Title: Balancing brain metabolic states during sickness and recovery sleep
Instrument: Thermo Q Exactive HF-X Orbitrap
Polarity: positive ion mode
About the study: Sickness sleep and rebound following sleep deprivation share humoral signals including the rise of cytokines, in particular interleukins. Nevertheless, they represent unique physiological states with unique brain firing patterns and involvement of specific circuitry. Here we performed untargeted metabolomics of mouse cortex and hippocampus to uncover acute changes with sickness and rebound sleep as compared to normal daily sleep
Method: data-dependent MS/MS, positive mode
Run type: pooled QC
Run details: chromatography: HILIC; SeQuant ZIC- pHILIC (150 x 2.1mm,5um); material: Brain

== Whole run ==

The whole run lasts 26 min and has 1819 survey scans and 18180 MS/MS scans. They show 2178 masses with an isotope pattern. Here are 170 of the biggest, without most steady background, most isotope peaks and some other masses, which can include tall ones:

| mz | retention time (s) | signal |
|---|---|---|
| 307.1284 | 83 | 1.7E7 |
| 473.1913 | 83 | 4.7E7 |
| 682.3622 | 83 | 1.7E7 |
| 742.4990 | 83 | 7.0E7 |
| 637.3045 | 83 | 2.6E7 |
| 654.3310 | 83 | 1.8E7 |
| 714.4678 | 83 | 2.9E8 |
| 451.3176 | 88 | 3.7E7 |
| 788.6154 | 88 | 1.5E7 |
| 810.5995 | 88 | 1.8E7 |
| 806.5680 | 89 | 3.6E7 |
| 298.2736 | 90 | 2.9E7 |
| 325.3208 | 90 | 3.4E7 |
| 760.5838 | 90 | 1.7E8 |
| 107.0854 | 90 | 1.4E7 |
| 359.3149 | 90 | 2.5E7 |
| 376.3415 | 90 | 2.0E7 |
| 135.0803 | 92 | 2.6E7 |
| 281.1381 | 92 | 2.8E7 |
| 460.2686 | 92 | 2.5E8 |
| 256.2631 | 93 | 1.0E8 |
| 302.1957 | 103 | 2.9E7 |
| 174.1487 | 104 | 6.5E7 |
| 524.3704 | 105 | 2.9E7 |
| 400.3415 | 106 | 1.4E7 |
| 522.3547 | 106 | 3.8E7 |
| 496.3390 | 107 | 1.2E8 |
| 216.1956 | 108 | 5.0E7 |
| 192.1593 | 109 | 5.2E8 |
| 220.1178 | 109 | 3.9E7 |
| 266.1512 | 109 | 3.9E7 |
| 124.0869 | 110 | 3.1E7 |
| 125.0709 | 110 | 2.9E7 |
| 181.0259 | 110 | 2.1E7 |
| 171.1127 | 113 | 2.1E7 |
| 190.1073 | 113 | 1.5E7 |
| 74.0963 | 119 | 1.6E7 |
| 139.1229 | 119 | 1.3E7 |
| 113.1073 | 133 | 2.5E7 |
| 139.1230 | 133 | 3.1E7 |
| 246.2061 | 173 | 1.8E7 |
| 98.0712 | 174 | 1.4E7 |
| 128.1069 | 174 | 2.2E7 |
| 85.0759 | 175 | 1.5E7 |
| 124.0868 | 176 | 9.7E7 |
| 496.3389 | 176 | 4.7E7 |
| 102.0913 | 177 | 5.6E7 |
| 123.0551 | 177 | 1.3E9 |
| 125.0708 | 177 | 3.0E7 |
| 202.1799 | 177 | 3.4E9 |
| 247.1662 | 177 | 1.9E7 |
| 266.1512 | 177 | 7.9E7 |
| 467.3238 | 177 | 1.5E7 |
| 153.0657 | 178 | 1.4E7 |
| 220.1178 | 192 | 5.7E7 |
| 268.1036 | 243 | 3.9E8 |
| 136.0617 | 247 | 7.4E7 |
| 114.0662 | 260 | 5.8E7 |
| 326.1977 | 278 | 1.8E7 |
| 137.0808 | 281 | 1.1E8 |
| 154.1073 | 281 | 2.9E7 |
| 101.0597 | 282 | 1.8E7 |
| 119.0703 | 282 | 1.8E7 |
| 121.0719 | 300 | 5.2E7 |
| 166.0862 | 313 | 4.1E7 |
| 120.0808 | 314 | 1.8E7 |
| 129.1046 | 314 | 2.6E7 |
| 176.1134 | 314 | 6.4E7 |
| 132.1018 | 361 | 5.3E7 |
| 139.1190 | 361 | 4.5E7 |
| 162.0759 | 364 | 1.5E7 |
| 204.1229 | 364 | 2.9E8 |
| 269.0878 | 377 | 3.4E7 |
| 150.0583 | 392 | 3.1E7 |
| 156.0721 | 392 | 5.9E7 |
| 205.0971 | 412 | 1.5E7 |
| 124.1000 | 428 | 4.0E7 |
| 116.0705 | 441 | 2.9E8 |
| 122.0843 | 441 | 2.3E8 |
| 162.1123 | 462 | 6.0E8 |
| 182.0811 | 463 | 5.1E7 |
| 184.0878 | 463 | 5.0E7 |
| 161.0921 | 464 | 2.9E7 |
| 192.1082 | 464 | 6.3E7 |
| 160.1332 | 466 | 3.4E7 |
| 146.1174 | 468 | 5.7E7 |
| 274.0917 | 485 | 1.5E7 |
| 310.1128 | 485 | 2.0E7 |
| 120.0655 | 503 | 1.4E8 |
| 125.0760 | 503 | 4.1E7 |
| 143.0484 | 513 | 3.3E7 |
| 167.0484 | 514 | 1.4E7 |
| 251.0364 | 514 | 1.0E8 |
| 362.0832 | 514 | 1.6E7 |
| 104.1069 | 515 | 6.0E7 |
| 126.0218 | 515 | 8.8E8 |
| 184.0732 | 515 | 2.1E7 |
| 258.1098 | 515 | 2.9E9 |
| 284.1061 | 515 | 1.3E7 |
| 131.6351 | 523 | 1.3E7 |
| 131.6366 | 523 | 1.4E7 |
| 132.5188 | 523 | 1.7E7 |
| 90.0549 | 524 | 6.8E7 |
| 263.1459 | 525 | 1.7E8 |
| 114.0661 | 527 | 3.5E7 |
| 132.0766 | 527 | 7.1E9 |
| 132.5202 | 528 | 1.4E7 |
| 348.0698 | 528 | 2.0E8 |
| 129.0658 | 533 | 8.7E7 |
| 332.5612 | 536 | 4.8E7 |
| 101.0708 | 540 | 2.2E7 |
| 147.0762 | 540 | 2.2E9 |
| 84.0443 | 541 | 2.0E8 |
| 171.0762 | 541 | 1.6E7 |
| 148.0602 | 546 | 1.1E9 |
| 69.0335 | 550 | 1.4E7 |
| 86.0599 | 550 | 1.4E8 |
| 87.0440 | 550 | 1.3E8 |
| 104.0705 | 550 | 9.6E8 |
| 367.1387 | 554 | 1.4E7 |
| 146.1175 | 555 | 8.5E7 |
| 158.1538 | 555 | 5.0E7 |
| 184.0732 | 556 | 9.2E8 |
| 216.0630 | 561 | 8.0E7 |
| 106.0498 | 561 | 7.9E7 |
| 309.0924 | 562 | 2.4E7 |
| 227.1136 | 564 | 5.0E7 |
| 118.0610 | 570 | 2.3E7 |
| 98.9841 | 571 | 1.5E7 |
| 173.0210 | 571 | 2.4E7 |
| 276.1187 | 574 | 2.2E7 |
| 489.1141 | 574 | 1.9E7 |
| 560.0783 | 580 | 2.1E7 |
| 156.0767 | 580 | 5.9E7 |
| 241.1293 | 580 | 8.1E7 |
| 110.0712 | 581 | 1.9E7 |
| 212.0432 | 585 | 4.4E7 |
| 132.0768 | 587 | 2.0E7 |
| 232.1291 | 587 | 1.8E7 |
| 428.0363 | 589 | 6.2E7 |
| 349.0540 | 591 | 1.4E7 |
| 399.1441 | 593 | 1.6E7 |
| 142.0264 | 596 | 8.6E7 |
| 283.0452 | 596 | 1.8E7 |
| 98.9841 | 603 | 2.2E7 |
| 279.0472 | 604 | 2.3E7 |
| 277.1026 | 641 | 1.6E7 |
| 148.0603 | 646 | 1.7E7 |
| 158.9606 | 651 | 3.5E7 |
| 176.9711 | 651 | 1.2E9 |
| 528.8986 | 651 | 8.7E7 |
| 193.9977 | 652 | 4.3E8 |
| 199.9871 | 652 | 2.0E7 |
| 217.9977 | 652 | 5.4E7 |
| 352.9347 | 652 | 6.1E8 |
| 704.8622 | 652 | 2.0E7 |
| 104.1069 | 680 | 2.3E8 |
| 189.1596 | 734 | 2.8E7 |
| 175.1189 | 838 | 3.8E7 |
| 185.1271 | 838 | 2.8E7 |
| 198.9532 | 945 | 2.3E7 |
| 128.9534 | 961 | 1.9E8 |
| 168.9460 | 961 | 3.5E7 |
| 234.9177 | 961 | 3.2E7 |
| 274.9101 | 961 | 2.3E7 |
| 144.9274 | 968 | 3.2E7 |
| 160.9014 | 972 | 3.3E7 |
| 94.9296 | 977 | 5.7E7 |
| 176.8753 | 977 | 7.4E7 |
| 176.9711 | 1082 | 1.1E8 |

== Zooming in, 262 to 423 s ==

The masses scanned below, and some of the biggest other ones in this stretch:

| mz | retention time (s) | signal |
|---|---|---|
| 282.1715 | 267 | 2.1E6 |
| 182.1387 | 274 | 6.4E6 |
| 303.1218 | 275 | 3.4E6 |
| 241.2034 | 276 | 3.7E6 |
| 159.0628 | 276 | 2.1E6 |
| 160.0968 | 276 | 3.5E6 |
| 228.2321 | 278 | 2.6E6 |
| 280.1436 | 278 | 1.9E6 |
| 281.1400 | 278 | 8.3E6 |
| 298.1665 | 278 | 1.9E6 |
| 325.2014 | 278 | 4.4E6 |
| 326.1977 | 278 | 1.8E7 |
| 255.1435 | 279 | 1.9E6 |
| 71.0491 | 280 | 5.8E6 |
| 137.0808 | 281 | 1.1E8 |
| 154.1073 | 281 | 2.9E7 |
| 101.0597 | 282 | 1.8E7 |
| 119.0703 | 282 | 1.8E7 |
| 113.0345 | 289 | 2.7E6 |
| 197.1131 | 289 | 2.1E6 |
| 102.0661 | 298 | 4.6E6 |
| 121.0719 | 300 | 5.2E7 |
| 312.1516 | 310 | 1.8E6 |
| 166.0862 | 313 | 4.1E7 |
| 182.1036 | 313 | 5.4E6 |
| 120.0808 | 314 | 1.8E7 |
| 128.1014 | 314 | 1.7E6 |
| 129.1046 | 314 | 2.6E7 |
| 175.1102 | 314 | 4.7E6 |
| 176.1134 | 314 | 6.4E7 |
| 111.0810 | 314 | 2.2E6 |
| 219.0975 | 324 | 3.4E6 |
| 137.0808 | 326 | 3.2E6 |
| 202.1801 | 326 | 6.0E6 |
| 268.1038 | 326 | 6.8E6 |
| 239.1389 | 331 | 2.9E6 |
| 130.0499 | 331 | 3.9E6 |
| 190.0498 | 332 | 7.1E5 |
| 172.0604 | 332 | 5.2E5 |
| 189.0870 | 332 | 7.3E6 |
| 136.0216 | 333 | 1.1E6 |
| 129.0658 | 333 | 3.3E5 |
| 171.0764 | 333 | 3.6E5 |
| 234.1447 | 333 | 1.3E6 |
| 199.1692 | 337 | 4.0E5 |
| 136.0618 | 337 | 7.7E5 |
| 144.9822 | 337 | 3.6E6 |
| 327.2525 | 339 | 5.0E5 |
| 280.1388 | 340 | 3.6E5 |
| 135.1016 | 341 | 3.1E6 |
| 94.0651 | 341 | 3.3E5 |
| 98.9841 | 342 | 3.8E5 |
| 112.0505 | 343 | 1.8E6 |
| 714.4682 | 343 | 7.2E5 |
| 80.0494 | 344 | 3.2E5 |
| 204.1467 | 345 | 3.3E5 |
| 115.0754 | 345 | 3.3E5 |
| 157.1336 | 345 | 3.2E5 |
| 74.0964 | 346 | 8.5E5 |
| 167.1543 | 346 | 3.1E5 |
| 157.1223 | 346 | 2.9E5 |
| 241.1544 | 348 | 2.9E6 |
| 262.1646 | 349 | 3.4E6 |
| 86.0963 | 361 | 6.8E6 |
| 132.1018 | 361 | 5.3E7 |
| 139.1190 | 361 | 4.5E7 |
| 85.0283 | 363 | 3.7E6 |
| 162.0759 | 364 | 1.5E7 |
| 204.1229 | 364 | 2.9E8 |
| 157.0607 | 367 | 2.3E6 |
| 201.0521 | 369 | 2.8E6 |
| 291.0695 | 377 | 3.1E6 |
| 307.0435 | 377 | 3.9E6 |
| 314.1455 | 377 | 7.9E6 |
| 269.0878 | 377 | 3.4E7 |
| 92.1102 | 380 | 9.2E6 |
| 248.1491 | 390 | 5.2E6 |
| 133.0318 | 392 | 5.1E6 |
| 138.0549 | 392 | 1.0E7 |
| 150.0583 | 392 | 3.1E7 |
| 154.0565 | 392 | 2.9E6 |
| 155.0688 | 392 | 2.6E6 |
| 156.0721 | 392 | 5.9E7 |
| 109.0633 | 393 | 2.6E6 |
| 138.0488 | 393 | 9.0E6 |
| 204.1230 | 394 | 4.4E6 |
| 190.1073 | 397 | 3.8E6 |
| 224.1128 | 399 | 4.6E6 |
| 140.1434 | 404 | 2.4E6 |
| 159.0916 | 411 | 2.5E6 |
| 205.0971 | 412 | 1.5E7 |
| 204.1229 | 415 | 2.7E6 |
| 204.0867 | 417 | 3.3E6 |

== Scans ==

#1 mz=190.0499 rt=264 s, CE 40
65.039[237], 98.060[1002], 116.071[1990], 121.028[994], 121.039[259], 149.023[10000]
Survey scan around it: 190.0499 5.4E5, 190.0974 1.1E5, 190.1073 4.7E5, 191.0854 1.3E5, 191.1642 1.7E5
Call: Ion formula probably C10H8NO3+. Estimated probability 0.86. The spectrum may be mixed.
Peak formulas, by exact mass: m/z 121.028 C7H5O2+; m/z 149.023 C8H5O3+

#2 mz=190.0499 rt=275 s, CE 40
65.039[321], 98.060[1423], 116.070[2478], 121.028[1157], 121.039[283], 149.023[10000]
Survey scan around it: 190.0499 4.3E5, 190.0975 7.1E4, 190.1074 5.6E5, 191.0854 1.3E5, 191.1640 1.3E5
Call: Ion formula probably C10H8NO3+. Estimated probability 0.86. The spectrum may be mixed.
Peak formulas, by exact mass: m/z 121.028 C7H5O2+; m/z 149.023 C8H5O3+

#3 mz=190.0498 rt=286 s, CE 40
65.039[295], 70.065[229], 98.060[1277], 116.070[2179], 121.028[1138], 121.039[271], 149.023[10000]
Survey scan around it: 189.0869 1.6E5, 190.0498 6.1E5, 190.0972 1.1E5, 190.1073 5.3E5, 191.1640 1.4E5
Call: Ion formula probably C10H8NO3+. Estimated probability 0.86. The spectrum may be mixed.
Peak formulas, by exact mass: m/z 121.028 C7H5O2+; m/z 149.023 C8H5O3+

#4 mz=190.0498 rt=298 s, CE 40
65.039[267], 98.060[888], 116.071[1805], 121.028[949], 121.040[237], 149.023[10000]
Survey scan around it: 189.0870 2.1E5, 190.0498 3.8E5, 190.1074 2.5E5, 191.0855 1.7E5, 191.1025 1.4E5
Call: Ion formula probably C10H8NO3+. Estimated probability 0.86.
Peak formulas, by exact mass: m/z 121.028 C7H5O2+; m/z 149.023 C8H5O3+

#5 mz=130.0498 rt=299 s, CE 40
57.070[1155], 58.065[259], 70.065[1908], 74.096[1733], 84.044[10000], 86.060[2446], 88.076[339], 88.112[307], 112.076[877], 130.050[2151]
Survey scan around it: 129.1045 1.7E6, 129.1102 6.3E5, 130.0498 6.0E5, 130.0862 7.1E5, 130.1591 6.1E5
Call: Ion formula C5H8NO3+; adduct and structure open. Possibly formed in the source. Estimated probability 1.00.
Peak formulas, by exact mass: m/z 84.044 C4H6NO+; m/z 86.060 C4H8NO+; m/z 130.050 C5H8NO3+ (precursor)

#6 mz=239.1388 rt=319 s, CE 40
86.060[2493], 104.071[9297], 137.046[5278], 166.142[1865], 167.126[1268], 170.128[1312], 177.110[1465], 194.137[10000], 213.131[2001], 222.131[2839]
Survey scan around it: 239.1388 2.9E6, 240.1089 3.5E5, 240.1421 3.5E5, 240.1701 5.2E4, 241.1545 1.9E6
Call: Low-mass fragments fit 170.128 C8H16N3O+, 104.071 C4H10NO2+, 86.060 C4H8NO+.

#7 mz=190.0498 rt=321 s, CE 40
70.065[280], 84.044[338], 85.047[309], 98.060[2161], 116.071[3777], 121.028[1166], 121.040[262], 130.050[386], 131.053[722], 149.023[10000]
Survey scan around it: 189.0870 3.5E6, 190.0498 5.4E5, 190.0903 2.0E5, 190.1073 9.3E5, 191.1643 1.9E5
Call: Ion formula probably C10H8NO3+. Estimated probability 0.86. The spectrum may be mixed.
Peak formulas, by exact mass: m/z 121.028 C7H5O2+; m/z 149.023 C8H5O3+

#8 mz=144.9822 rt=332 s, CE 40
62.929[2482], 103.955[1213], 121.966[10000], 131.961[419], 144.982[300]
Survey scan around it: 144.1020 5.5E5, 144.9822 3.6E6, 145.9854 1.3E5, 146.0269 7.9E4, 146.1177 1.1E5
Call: Reads as inorganic or metal-containing ion. Estimated probability 0.80.

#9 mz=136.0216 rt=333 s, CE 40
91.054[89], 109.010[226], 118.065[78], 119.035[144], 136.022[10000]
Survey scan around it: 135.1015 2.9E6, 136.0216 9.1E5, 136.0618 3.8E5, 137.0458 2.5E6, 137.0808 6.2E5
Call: Ion formula probably C7H6NS+.

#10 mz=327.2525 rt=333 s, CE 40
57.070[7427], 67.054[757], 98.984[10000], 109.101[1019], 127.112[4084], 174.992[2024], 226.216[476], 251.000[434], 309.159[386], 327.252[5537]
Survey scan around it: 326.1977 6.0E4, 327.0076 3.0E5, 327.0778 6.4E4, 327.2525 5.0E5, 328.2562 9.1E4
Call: Ion formula C19H35O4+; adduct and structure open. Possibly formed in the source. Estimated probability 0.98.
Peak formulas, by exact mass: m/z 57.070 C4H9+; m/z 67.054 C5H7+; m/z 109.101 C8H13+; m/z 127.112 C8H15O+; m/z 327.252 C19H35O4+ (precursor)

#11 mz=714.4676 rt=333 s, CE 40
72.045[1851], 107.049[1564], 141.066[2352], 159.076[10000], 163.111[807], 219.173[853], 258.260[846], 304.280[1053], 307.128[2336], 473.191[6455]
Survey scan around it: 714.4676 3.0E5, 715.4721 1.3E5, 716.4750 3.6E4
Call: [M+NH4]+ of C40H60N2O8, probably Antioxidant 697, CC(C)(C)c1cc(CCC(=O)OCCNC(=O)C(=O)NCCOC(=O)CCc2cc(C(C)(C)C)c(O)c(C(C)(C)C)c2)cc(C(C)(C)C)c1O. Estimated probability 0.86. Class: Carboxylic acids and derivatives.
Possible structures for C40H60N2O8 [M+NH4]+ (probability): Antioxidant 697, CC(C)(C)c1cc(CCC(=O)OCCNC(=O)C(=O)NCCOC(=O)CCc2cc(C(C)(C)C)c(O)c(C(C)(C)C)c2)cc(C(C)(C)C)c1O (0.86); other (0.14)
Peak formulas, by exact mass: m/z 72.045 C3H6NO+; m/z 107.049 C7H7O+ hydroxybenzyl; m/z 141.066 C6H9N2O2+; m/z 159.076 C6H11N2O3+; m/z 163.111 C11H15O+; m/z 219.173 C15H23O+; m/z 307.128 C15H19N2O5+; m/z 473.191 C24H29N2O8+

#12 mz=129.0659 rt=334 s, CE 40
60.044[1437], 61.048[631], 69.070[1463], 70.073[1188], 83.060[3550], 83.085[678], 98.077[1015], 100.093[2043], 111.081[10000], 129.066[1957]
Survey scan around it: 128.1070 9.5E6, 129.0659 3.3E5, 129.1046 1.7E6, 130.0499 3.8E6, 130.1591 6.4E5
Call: Likely formula C5H8N2O2 ([M+H]+, ion C5H9N2O2+). The spectrum may be mixed.

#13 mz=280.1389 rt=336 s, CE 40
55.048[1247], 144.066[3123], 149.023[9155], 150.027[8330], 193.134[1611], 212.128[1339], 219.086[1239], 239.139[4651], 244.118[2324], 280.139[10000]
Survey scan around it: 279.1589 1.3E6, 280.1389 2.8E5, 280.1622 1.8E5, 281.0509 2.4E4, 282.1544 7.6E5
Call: Ion formula probably C11H22NO7+. The call may need more than this one scan.

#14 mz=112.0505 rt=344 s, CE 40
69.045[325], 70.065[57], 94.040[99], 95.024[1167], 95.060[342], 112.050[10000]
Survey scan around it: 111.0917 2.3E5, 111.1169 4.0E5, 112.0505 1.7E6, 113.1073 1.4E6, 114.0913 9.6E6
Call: Likely formula C4H5N3O ([M+H]+, ion C4H6N3O+). Estimated probability 1.00.
Possible structures for C4H5N3O [M+H]+ (probability): Cytosine, N=c1ccnc(O)[nH]1 (0.14); other (0.86)
Peak formulas, by exact mass: m/z 69.045 C3H5N2+; m/z 94.040 C4H4N3+; m/z 95.024 C4H3N2O+; m/z 112.050 C4H6N3O+ (precursor)

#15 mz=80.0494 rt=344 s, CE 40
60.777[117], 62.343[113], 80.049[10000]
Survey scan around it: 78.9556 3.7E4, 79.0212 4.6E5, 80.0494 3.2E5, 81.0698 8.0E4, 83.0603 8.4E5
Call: Ion formula C5H6N+; adduct and structure open. This scan alone may not settle the call.

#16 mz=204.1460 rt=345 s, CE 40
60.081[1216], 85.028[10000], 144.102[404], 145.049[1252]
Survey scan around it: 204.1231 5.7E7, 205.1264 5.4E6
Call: Low-mass fragments fit 60.081 C3H10N+. The spectrum may be mixed.

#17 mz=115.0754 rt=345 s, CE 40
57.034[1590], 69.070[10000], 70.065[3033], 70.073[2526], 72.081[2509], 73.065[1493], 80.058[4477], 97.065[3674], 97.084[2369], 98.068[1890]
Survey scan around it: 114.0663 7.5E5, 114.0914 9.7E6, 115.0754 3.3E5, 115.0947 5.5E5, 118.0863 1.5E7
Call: Neutral losses: H2O to 97.065, CH2O2 to 69.070. Low-mass fragments fit 97.065 C6H9O+, 73.065 C4H9O+, 70.065 C4H8N+, 69.070 C5H9+, 57.034 C3H5O+. Commonly read as 70.065 (proline immonium), though other structures fit. The spectrum may be mixed.

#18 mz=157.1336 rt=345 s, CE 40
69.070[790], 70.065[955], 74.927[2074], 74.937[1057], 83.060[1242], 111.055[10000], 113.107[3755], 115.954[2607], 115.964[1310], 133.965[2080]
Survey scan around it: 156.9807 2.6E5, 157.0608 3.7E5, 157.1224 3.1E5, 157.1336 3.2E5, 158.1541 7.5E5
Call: Ion formula C8H17N2O+; adduct and structure open. This scan alone may not settle the call. Some main peaks are unassigned, so the spectrum may be mixed. The spectrum may be mixed.

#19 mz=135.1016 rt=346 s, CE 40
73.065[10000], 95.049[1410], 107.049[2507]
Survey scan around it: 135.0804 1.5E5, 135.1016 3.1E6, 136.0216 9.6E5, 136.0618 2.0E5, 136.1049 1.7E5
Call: Likely formula C6H14O3 ([M+H]+, ion C6H15O3+). Estimated probability 0.78.
Possible structures for C6H14O3 [M+H]+ (probability): 2-(2-Ethoxyethoxy)ethanol, CCOCCOCCO (0.34); 1-methoxy-2-(methoxymethoxy)propane, COCOC(C)COC (0.04); other (0.62)
Peak formulas, by exact mass: m/z 73.065 C4H9O+

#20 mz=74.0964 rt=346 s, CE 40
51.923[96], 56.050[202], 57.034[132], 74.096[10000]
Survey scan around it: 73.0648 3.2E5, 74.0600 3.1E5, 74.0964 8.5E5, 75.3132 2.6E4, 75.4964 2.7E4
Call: Ion formula C4H12N+; adduct and structure open. This scan alone may not settle the call.

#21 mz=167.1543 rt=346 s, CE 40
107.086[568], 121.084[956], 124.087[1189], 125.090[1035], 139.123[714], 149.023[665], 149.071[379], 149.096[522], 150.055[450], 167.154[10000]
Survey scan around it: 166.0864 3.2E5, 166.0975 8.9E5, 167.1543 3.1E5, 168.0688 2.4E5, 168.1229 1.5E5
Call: Ion formula probably C10H19N2+. This scan alone may not settle the call. The spectrum may be mixed.

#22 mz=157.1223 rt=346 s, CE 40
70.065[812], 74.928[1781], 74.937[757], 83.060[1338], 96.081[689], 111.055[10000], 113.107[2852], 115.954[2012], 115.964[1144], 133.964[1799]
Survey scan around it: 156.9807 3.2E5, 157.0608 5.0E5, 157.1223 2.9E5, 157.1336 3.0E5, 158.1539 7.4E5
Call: Ion formula C9H17O2+; adduct and structure open. This scan alone may not settle the call. Some main peaks are unassigned, so the spectrum may be mixed. The spectrum may be mixed.

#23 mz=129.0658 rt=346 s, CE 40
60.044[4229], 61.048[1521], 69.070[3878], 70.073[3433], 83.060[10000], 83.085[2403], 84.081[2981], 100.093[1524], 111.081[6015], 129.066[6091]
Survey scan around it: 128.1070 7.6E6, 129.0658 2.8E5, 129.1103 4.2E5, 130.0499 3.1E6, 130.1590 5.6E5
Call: Likely formula C5H8N2O2 ([M+H]+, ion C5H9N2O2+). The spectrum may be mixed.

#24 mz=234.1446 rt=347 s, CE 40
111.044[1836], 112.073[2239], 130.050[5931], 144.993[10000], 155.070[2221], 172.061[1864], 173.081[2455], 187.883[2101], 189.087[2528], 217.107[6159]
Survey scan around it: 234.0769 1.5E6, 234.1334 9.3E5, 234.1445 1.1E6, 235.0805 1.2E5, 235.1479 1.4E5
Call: Ion formula probably C9H20N3O4+. The spectrum may be mixed.

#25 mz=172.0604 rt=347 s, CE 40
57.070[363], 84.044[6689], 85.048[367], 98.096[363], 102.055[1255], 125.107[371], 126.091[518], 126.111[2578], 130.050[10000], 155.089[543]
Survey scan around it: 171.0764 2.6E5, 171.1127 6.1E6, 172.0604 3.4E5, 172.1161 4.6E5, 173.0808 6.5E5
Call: Ion formula C7H10NO4+; adduct and structure open. Estimated probability 0.99.
Peak formulas, by exact mass: m/z 84.044 C4H6NO+; m/z 102.055 C4H8NO2+; m/z 130.050 C5H8NO3+

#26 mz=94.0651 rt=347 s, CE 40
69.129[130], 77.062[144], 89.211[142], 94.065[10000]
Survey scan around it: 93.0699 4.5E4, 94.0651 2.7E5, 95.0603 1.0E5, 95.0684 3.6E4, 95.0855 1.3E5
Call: Ion formula probably C6H8N+. Another ion of the same compound would help confirm this.

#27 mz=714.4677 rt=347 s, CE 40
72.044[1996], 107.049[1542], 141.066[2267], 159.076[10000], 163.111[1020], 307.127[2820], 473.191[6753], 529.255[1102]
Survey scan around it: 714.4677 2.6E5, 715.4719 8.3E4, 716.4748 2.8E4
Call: [M+NH4]+ of C40H60N2O8, probably Antioxidant 697, CC(C)(C)c1cc(CCC(=O)OCCNC(=O)C(=O)NCCOC(=O)CCc2cc(C(C)(C)C)c(O)c(C(C)(C)C)c2)cc(C(C)(C)C)c1O. Estimated probability 0.87.
Possible structures for C40H60N2O8 [M+NH4]+ (probability): Antioxidant 697, CC(C)(C)c1cc(CCC(=O)OCCNC(=O)C(=O)NCCOC(=O)CCc2cc(C(C)(C)C)c(O)c(C(C)(C)C)c2)cc(C(C)(C)C)c1O (0.87); other (0.13)
Peak formulas, by exact mass: m/z 72.044 C3H6NO+; m/z 107.049 C7H7O+ hydroxybenzyl; m/z 141.066 C6H9N2O2+; m/z 159.076 C6H11N2O3+; m/z 163.111 C11H15O+; m/z 473.191 C24H29N2O8+; m/z 529.255 C28H37N2O8+

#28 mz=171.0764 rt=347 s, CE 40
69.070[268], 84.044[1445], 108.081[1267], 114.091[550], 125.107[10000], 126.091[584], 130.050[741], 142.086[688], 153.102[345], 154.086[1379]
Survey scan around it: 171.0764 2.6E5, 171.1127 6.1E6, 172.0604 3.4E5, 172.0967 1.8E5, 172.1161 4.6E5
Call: Ion formula probably C7H11N2O3+. The spectrum may be mixed.

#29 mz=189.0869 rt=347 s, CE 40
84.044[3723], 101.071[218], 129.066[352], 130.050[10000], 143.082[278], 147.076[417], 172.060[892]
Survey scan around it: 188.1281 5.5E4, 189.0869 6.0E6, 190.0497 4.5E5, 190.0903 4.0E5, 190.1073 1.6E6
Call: C7H12N2O4, seen as [M+H]+. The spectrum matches Aceglutamide, CC(=O)NC(CCC(N)=O)C(=O)O (MSI level 2). No standard was run, so an isomer is possible.
Peak formulas, by exact mass: m/z 84.044 C4H6NO+; m/z 101.071 C4H9N2O+; m/z 129.066 C5H9N2O2+; m/z 130.050 C5H8NO3+; m/z 143.082 C6H11N2O2+; m/z 147.076 C5H11N2O3+; m/z 172.060 C7H10NO4+

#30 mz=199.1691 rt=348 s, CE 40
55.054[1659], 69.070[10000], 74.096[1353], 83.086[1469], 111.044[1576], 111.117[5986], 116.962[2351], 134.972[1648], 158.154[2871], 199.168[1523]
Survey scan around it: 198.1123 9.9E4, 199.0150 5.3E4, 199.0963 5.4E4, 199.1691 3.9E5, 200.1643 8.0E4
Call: Ion formula C12H23O2+; adduct and structure open. Estimated probability 1.00.
Peak formulas, by exact mass: m/z 55.054 C4H7+; m/z 69.070 C5H9+; m/z 83.086 C6H11+; m/z 111.117 C8H15+; m/z 199.168 C12H23O2+ (precursor)

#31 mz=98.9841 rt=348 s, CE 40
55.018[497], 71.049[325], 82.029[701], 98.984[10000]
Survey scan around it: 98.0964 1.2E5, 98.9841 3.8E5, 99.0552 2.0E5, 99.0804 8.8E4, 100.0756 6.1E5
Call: Ion formula probably C2H4KO2+. Possibly formed in the source.

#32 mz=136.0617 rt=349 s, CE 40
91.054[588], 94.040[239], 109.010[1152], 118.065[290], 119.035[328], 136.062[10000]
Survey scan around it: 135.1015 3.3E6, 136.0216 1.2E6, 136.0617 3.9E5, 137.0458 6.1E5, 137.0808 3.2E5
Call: Ion formula C5H6N5+; adduct and structure open. The spectrum may be mixed.

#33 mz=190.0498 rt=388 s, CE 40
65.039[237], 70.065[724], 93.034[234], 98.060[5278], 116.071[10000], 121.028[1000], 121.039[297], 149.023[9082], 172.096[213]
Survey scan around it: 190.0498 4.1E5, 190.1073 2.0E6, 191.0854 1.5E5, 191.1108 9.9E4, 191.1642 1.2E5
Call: Ion formula probably C10H8NO3+. The spectrum may be mixed.

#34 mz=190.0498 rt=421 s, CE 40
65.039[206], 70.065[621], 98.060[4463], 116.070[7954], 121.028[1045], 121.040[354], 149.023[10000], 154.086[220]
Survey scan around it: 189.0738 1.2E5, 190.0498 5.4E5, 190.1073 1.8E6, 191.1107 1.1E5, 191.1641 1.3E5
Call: Ion formula probably C10H8NO3+. The spectrum may be mixed.

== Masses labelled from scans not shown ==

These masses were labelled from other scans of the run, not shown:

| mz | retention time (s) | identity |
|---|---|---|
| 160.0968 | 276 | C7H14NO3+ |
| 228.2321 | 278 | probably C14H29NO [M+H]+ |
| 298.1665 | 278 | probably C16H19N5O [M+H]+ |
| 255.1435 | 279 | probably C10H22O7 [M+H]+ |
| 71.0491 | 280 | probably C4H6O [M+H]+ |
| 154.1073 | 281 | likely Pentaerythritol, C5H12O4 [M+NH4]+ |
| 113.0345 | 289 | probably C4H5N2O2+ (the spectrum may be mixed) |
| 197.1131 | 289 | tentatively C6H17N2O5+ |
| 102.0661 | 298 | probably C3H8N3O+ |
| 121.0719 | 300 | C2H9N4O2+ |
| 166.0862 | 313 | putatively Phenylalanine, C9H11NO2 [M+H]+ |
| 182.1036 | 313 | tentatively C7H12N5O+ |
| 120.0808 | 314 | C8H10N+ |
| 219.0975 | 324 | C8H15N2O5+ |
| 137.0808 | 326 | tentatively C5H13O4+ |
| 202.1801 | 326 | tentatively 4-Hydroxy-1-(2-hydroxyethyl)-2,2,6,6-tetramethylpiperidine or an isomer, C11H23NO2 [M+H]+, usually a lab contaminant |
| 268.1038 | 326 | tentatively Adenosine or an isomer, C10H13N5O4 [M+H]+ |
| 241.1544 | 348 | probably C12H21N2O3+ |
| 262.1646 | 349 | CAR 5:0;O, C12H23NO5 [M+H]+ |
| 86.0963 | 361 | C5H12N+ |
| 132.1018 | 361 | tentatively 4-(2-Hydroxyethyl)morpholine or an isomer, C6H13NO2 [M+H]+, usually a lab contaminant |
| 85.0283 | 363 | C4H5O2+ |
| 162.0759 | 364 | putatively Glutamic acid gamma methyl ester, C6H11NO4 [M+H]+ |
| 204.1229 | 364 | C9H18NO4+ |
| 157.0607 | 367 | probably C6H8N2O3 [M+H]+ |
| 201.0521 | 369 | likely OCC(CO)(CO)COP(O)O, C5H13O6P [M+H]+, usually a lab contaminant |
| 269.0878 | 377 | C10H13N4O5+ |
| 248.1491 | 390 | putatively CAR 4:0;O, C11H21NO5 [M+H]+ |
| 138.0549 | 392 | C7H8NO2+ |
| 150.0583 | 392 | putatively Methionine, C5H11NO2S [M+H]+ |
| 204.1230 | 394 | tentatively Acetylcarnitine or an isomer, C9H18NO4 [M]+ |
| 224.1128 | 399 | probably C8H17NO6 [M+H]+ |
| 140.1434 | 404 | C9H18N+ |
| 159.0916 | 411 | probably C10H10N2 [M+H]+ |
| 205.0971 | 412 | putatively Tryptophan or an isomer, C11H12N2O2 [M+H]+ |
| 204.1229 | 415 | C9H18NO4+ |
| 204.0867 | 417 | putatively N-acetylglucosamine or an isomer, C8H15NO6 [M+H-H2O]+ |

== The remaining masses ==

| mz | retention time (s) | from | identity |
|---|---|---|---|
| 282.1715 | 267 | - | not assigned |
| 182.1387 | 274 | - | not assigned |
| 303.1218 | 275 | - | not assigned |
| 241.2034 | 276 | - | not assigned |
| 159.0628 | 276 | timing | probably [M+Na]+ of the molecule that gives 154.1073 (likely Pentaerythritol) |
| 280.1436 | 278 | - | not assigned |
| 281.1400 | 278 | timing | probably [M+H-NH3]+ of the molecule that gives 298.1665 (C16H19N5O) |
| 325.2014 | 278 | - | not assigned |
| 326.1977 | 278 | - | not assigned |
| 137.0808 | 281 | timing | probably [M+H]+ of the molecule that gives 154.1073 (likely Pentaerythritol) |
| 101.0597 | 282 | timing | probably [M+H-2H2O]+ of the molecule that gives 154.1073 (likely Pentaerythritol) |
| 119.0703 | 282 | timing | probably [M+H-H2O]+ of the molecule that gives 154.1073 (likely Pentaerythritol) |
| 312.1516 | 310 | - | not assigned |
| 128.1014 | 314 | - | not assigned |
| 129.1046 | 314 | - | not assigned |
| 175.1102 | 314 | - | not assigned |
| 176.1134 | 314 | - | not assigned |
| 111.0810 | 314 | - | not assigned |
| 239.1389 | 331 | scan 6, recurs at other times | not assigned (perhaps background, or a peak's tail) |
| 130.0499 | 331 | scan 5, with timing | C5H8NO3+, probably an in-source fragment of the molecule that gives 189.0870 (putatively Aceglutamide) |
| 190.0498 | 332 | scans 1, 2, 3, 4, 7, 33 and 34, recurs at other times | tentatively C10H8NO3+ (the spectrum may be mixed) (perhaps background, or a peak's tail) |
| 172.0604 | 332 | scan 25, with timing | probably [M+H-NH3]+ of the molecule that gives 189.0870 (putatively Aceglutamide) |
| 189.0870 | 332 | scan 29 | putatively Aceglutamide, C7H12N2O4 [M+H]+ |
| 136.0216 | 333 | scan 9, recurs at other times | tentatively C7H6NS+ (perhaps background, or a peak's tail) |
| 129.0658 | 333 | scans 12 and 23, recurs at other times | probably C5H8N2O2 [M+H]+ (the spectrum may be mixed) (perhaps background, or a peak's tail) |
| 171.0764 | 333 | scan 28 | tentatively C7H11N2O3+ (the spectrum may be mixed) |
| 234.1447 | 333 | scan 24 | tentatively C9H20N3O4+ (the spectrum may be mixed) |
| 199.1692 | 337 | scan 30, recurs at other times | C12H23O2+ (perhaps background, or a peak's tail) |
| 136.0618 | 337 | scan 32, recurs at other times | probably C5H6N5+ (the spectrum may be mixed) (perhaps background, or a peak's tail) |
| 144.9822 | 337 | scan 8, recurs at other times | probably an inorganic or metal-containing ion (perhaps background, or a peak's tail) |
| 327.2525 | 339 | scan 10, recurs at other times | probably C19H35O4+ (perhaps background, or a peak's tail) |
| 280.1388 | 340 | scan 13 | tentatively C11H22NO7+ |
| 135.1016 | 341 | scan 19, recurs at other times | probably C6H14O3 [M+H]+ (perhaps background, or a peak's tail) |
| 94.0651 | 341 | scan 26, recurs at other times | tentatively C6H8N+ (perhaps background, or a peak's tail) |
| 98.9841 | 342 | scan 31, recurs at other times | tentatively C2H4KO2+ (perhaps background, or a peak's tail) |
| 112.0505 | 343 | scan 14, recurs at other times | probably C4H5N3O [M+H]+ (perhaps background, or a peak's tail) |
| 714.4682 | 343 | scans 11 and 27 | likely Antioxidant 697, C40H60N2O8 [M+NH4]+, usually a lab contaminant |
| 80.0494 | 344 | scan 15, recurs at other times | probably C5H6N+ (perhaps background, or a peak's tail) |
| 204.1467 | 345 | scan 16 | not assigned |
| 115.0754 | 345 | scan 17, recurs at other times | not assigned (perhaps background, or a peak's tail) |
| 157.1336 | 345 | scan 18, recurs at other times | probably C8H17N2O+ (the spectrum may be mixed) (perhaps background, or a peak's tail) |
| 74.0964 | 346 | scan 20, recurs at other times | probably C4H12N+ (perhaps background, or a peak's tail) |
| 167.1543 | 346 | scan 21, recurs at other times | tentatively C10H19N2+ (the spectrum may be mixed) (perhaps background, or a peak's tail) |
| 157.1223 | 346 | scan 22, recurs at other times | probably C9H17O2+ (the spectrum may be mixed) (perhaps background, or a peak's tail) |
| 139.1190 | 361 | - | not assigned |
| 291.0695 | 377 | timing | probably [M+Na]+ of the molecule that gives 269.0878 (C10H12N4O5) |
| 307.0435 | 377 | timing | probably [M+K]+ of the molecule that gives 269.0878 (C10H12N4O5) |
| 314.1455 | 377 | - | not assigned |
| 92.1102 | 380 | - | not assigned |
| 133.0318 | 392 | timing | probably [M+H-NH3]+ of the molecule that gives 150.0583 (putatively Methionine) |
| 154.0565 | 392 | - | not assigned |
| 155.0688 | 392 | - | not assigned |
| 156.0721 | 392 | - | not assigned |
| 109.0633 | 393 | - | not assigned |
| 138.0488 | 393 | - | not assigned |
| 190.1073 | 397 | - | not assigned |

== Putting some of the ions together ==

- At 278 s, 2 masses probably come from one molecule, C16H19N5O: 298.1665 [M+H]+ and 281.1400 [M+H-NH3]+.
- At 281 s, 5 masses probably come from one molecule, likely Pentaerythritol (C5H12O4): 154.1073 [M+NH4]+, 137.0808 [M+H]+, 159.0628 [M+Na]+, 119.0703 [M+H-H2O]+ and 101.0597 [M+H-2H2O]+.
- At 332 s, 3 masses probably come from one molecule, putatively Aceglutamide (C7H12N2O4): 189.0870 [M+H]+, 172.0604 [M+H-NH3]+ and 130.0499 fragment.
- At 377 s, 3 masses probably come from one molecule, C10H12N4O5: 269.0878 [M+H]+, 291.0695 [M+Na]+ and 307.0435 [M+K]+.
- At 392 s, 2 masses probably come from one molecule, putatively Methionine (C5H11NO2S): 150.0583 [M+H]+ and 133.0318 [M+H-NH3]+.